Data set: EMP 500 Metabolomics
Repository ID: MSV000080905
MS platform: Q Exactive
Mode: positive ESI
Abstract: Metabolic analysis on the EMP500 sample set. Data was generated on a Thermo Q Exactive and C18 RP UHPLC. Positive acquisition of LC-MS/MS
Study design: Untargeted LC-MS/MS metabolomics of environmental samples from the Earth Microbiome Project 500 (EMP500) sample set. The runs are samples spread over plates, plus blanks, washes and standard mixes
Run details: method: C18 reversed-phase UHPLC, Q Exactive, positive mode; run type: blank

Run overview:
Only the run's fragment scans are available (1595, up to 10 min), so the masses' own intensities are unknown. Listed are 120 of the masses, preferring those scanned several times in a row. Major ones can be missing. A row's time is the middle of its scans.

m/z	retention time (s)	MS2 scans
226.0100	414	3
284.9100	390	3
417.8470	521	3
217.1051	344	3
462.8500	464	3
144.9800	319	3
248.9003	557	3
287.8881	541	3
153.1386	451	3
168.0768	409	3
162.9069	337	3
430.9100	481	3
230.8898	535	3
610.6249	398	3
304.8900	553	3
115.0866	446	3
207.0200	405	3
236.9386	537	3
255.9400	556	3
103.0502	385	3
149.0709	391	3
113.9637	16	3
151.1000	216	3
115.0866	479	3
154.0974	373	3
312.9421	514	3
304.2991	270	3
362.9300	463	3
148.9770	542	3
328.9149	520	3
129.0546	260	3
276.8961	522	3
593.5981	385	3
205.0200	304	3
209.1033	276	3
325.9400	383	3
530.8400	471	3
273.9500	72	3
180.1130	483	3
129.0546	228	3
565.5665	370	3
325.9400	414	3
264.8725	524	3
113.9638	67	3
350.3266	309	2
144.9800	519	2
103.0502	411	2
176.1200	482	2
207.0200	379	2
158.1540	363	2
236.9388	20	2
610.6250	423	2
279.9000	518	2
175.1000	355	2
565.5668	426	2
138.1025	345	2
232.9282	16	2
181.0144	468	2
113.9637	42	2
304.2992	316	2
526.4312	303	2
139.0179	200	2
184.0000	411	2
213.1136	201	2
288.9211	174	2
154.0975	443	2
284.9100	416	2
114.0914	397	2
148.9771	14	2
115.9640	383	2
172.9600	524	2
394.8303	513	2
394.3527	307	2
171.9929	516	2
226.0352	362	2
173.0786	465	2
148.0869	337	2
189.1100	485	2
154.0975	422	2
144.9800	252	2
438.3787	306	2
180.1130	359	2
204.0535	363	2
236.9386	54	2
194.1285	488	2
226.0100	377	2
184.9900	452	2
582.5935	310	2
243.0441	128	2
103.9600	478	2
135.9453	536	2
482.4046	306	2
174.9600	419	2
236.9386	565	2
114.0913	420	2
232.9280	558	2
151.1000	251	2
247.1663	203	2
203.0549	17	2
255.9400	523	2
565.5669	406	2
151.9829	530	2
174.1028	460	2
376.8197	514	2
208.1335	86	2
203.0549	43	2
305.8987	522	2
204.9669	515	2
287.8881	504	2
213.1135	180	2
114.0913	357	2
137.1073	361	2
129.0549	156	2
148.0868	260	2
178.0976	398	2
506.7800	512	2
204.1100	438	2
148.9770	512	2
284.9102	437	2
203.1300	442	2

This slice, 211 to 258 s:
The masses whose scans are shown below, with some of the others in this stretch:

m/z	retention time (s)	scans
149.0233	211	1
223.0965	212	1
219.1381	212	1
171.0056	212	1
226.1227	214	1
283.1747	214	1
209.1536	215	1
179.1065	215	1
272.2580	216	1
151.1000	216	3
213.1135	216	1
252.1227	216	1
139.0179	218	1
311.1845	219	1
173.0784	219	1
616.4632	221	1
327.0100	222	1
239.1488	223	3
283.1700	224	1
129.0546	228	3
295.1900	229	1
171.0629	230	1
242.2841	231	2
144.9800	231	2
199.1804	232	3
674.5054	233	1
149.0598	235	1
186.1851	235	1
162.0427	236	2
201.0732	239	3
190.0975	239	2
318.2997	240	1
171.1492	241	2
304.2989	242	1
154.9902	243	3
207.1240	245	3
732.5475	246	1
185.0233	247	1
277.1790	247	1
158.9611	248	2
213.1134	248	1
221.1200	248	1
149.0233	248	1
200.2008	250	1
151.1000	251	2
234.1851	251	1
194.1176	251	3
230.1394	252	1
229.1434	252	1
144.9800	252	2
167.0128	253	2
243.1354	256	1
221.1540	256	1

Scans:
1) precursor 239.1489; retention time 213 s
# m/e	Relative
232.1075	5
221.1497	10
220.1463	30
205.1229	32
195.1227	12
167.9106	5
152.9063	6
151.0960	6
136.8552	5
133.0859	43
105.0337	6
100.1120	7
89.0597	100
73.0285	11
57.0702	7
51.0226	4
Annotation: Composition C10H23O6+; not identified further. Likely class: Organooxygen compounds. May be an in-source fragment.
Peaks: 195.1227 C8H19O5+ loss of C2H4O | 151.0960 C6H15O4+ loss of C4H8O2 | 133.0859 C6H13O3+ | 105.0337 C7H5O+ | 89.0597 C4H9O2+ | 73.0285 C3H5O2+ | 57.0702 C4H9+ | 51.0226 C4H3+

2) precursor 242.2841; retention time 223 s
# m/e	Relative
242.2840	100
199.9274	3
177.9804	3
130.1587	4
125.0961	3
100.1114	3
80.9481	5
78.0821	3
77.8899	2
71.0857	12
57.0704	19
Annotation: Composition C16H36N+; not identified further. Likely class: Organonitrogen compounds.
Peaks: 242.2840 C16H36N+ (precursor) | 130.1587 C8H20N+ | 100.1114 C6H14N+ | 71.0857 C5H11+ | 57.0704 C4H9+

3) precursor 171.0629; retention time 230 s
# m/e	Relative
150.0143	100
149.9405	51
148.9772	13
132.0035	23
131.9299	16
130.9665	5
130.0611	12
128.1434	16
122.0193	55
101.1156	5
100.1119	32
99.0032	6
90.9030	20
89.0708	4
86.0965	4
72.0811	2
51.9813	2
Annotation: Unknown.

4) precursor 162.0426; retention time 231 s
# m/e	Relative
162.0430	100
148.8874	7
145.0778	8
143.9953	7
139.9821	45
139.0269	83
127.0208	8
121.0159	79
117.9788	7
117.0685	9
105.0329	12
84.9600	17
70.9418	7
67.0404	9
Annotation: Best ion formula, uncertain: C6H9KN3+. Another ion of the same compound would help confirm this.

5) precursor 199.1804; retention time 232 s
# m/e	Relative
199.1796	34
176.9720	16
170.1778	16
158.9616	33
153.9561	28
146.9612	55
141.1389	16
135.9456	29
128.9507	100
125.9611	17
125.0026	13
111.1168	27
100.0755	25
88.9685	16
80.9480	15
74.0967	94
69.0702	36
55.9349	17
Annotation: Best ion formula, uncertain: C11H23N2O+. Much of the strong signal is not assigned to this ion.

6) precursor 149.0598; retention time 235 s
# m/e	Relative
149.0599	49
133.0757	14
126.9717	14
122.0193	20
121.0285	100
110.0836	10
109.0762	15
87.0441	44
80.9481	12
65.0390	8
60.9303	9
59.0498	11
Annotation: Best ion formula, uncertain: C9H9O2+. A better scan would help confirm this.

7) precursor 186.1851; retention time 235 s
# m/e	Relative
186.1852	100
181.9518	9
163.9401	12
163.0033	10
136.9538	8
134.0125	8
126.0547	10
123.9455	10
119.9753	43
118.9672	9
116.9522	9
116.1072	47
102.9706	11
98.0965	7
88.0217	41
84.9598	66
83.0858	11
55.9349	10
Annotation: Ion C11H24NO+, likely [M+H]+ of C11H23NO; structure open. Much of the strong signal is not assigned to this ion.

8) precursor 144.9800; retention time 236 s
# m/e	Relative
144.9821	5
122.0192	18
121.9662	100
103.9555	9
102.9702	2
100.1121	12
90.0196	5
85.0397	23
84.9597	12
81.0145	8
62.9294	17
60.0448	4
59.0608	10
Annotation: Neutral losses: C2H4O2 to 84.9597.

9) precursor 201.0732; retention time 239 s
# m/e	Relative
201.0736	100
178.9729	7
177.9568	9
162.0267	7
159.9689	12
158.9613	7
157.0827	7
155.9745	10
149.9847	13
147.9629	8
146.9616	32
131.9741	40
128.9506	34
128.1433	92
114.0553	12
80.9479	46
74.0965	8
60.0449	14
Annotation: Reads as inorganic or metal-containing ion. A better scan would help confirm this.

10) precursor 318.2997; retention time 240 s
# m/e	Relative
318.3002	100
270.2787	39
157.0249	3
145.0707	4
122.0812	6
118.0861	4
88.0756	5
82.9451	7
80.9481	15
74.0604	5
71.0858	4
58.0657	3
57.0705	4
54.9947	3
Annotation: Ion C18H40NO3+, likely [M+H]+ of C18H39NO3; structure open.
Peaks: 318.3002 C18H40NO3+ (precursor) | 270.2787 C17H36NO+ loss of CH4O2 | 122.0812 C4H12NO3+ | 118.0861 C5H12NO2+ | 88.0756 C4H10NO+ | 74.0604 C3H8NO+ | 71.0858 C5H11+ | 58.0657 C3H8N+ | 57.0705 C4H9+
Candidates for C18H36O3 [M+NH4]+, with the chance of each: 10(S)-Hydroxyoctadecanoic acid, CCCCCCCCC(O)CCCCCCCCC(=O)O: 0.16 | 2-hydroxyoctadecanoate, CCCCCCCCCCCCCCCCC(O)C(=O)O: 0.07 | 8-hydroxyoctadecanoic acid, CCCCCCCCCCC(O)CCCCCCC(=O)O: 0.05 | not listed: 0.72

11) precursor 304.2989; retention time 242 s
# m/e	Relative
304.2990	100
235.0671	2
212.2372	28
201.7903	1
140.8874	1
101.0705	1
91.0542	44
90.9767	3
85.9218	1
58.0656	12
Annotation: [M]+ of C21H38N; a weak lead is Benzododecinium, CCCCCCCCCCCC[N+](C)(C)Cc1ccccc1 or something close to it. Likely class: Benzene and substituted derivatives.
Peaks: 304.2990 C21H38N+ (precursor) | 212.2372 C14H30N+ loss of C7H8 | 91.0542 C7H7+ | 58.0656 C3H8N+

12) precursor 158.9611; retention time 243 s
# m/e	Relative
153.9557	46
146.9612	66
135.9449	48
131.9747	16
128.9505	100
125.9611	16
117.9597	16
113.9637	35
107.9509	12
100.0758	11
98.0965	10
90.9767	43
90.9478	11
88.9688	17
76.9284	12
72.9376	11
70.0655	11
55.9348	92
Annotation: Reads as inorganic or metal-containing ion.

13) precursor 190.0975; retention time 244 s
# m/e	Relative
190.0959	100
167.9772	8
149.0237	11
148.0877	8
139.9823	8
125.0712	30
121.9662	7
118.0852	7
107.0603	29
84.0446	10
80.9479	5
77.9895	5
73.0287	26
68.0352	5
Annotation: Neutral losses: C2H2O to 148.0877. Low-mass fragments fit 107.0603 C6H7N2+, 84.0446 C4H6NO+.

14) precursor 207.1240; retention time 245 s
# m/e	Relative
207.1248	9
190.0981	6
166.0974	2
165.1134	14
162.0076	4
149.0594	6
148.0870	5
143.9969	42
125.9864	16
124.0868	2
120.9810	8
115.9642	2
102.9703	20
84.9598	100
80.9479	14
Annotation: Best ion formula, uncertain: C10H15N4O+. Another ion of the same compound would help confirm this. Much of the strong signal is not assigned to this ion.

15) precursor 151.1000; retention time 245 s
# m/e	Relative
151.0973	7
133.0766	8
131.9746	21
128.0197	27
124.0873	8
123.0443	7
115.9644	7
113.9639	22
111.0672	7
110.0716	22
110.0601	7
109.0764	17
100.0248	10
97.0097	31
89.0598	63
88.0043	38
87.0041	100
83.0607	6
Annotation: Low-mass fragments fit 109.0764 C6H9N2+, 83.0607 C4H7N2+.

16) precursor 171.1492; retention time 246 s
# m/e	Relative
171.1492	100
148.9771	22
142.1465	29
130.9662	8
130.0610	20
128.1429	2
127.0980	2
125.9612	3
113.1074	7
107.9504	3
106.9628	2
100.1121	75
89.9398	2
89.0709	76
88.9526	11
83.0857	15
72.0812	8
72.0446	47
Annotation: Ion C9H19N2O+, likely [M+H]+ of C9H18N2O; structure open.
Peaks: 171.1492 C9H19N2O+ (precursor) | 113.1074 C6H13N2+ loss of C3H6O | 100.1121 C6H14N+ loss of C3H5NO | 89.0709 C3H9N2O+ loss of C6H10 | 83.0857 C6H11+ loss of C3H8N2O | 72.0812 C4H10N+ loss of C5H9NO | 72.0446 C3H6NO+ loss of C6H13N
Candidates for C9H18N2O [M+H]+, with the chance of each: 3-Cyclohexyl-1,1-dimethylurea, CN(C)C(=O)NC1CCCCC1: 0.32 | 1-Cyclohexyl-3-ethylurea, CCNC(=O)NC1CCCCC1: 0.04 | not listed: 0.64

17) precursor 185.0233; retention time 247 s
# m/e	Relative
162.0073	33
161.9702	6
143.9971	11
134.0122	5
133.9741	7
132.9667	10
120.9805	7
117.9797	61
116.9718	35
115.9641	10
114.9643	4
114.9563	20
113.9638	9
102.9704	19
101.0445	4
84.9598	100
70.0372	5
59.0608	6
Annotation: Reads as inorganic or metal-containing ion.

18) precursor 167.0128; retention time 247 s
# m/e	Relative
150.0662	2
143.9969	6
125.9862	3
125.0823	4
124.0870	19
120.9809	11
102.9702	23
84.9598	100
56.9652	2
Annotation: Probably not a sample metabolite as such: calcium adduct ion, CaC5H7N2O2+.

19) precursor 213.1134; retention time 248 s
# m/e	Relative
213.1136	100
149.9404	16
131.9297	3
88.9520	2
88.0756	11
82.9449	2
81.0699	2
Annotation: Reads as inorganic or metal-containing ion.

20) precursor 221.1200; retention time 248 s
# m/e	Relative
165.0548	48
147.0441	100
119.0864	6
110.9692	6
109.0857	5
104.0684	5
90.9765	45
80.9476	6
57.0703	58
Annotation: Low-mass fragments fit 119.0864 C9H11+, 57.0703 C4H9+.

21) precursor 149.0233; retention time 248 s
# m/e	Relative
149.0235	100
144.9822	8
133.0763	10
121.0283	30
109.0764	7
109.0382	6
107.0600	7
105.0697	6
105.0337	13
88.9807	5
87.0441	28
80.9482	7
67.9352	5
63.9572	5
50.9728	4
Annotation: Composition C8H5O3+; not identified further. A better scan would help confirm this.

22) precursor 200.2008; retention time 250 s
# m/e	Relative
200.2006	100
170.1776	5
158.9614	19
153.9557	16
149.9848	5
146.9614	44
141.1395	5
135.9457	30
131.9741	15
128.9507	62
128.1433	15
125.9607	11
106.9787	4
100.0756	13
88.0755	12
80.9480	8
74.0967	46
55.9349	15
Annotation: Ion C12H26NO+, likely [M+H]+ of C12H25NO; structure open. Much of the strong signal is not assigned to this ion.

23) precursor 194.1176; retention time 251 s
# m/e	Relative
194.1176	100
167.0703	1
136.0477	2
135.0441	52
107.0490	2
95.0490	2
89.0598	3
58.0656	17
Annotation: Ion C11H16NO2+, likely [M]+ of C11H16NO2; structure open.
Peaks: 194.1176 C11H16NO2+ (precursor) | 135.0441 C8H7O2+ loss of C3H9N | 107.0490 C7H7O+ loss of C4H9NO | 58.0656 C3H8N+
Candidates for C11H16NO2 [M]+, with the chance of each: (4-carboxyphenyl)methyl-trimethylazanium, C[N+](C)(C)Cc1ccc(C(=O)O)cc1: 0.57 | (3-carboxyphenyl)methyl-trimethylazanium, C[N+](C)(C)Cc1cccc(C(=O)O)c1: 0.06 | not listed: 0.37

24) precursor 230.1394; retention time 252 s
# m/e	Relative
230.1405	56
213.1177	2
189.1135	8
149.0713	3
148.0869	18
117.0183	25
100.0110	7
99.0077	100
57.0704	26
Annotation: Best ion formula, uncertain: C12H16N5+. A better scan would help confirm this.

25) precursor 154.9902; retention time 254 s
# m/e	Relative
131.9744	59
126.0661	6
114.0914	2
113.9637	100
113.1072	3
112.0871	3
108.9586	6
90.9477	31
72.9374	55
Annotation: Reads as inorganic or metal-containing ion.

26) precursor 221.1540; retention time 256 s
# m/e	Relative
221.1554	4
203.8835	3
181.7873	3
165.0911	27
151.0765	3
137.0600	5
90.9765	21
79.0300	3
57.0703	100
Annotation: [M+H]+ of C14H20O2, probably 2,6-Di-tert-butyl-1,4-benzoquinone, CC(C)(C)C1=CC(=O)C=C(C(C)(C)C)C1=O. Likely class: Prenol lipids.
Peaks: 221.1554 C14H21O2+ (precursor) | 165.0911 C10H13O2+ from *C1=CC(=O)C=C(C(C)(C)C)C1=O | 137.0600 C8H9O2+ loss of C6H12 | 57.0703 C4H9+ from *C(C)(C)C
Candidates for C14H20O2 [M+H]+, with the chance of each: 2,6-Di-tert-butyl-1,4-benzoquinone, CC(C)(C)C1=CC(=O)C=C(C(C)(C)C)C1=O: 0.81 | CC(C)(C)C1=CC(=O)C(C(C)(C)C)=CC1=O: 0.08 | not listed: 0.11

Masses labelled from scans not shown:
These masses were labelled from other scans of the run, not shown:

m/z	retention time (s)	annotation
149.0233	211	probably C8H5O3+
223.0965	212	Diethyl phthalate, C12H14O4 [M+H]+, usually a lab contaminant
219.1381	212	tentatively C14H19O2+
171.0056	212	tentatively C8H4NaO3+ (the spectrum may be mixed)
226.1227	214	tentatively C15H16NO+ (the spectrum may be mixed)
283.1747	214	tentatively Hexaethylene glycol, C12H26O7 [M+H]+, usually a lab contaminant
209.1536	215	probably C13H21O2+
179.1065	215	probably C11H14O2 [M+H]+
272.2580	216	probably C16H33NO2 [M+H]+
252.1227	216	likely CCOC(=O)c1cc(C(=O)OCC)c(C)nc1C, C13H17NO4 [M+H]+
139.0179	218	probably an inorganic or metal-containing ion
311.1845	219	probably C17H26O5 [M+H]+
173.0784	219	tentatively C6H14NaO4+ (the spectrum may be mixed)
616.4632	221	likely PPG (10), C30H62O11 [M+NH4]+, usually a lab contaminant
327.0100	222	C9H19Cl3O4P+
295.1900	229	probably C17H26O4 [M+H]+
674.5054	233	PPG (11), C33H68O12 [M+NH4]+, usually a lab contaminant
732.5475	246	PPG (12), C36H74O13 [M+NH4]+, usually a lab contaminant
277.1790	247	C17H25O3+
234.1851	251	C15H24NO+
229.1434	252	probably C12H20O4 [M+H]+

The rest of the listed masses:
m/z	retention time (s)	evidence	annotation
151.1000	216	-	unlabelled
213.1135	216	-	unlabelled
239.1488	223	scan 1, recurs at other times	C10H23O6+ (perhaps background, or a peak's tail)
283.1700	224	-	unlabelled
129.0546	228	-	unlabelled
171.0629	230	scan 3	unlabelled
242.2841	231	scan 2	C16H36N+
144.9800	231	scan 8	unlabelled
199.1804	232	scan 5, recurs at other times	tentatively C11H23N2O+ (the spectrum may be mixed) (perhaps background, or a peak's tail)
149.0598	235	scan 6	tentatively C9H9O2+
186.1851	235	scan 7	probably C11H23NO [M+H]+ (the spectrum may be mixed)
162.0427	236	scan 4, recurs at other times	tentatively C6H9KN3+ (perhaps background, or a peak's tail)
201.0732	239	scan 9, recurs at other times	probably an inorganic or metal-containing ion (perhaps background, or a peak's tail)
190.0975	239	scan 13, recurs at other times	unlabelled (perhaps background, or a peak's tail)
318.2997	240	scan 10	probably C18H39NO3 [M+H]+
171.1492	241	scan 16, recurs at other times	probably C9H18N2O [M+H]+ (perhaps background, or a peak's tail)
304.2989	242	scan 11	tentatively Benzododecinium or an isomer, C21H38N [M]+, usually a lab contaminant
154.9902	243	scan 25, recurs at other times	probably an inorganic or metal-containing ion (perhaps background, or a peak's tail)
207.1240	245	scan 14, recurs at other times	tentatively C10H15N4O+ (the spectrum may be mixed) (perhaps background, or a peak's tail)
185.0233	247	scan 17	probably an inorganic or metal-containing ion
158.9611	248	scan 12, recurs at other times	probably an inorganic or metal-containing ion (perhaps background, or a peak's tail)
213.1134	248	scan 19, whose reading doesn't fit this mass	unlabelled
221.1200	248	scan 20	unlabelled
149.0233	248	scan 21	probably C8H5O3+
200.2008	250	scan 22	probably C12H25NO [M+H]+ (the spectrum may be mixed)
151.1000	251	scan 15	unlabelled
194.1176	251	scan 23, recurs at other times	probably C11H16NO2 [M]+ (perhaps background, or a peak's tail)
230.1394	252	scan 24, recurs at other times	tentatively C12H16N5+ (perhaps background, or a peak's tail)
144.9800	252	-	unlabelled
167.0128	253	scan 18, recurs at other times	probably a calcium adduct ion (perhaps background, or a peak's tail)
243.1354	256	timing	probably [M+Na]+ of the molecule that gives 221.1540 (likely 2,6-Di-tert-butyl-1,4-benzoquinone), usually a lab contaminant
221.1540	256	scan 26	likely 2,6-Di-tert-butyl-1,4-benzoquinone, C14H20O2 [M+H]+, usually a lab contaminant

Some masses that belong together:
- At 256 s, 2 masses probably come from one molecule, likely 2,6-Di-tert-butyl-1,4-benzoquinone (C14H20O2), usually a lab contaminant: 221.1540 [M+H]+ and 243.1354 [M+Na]+.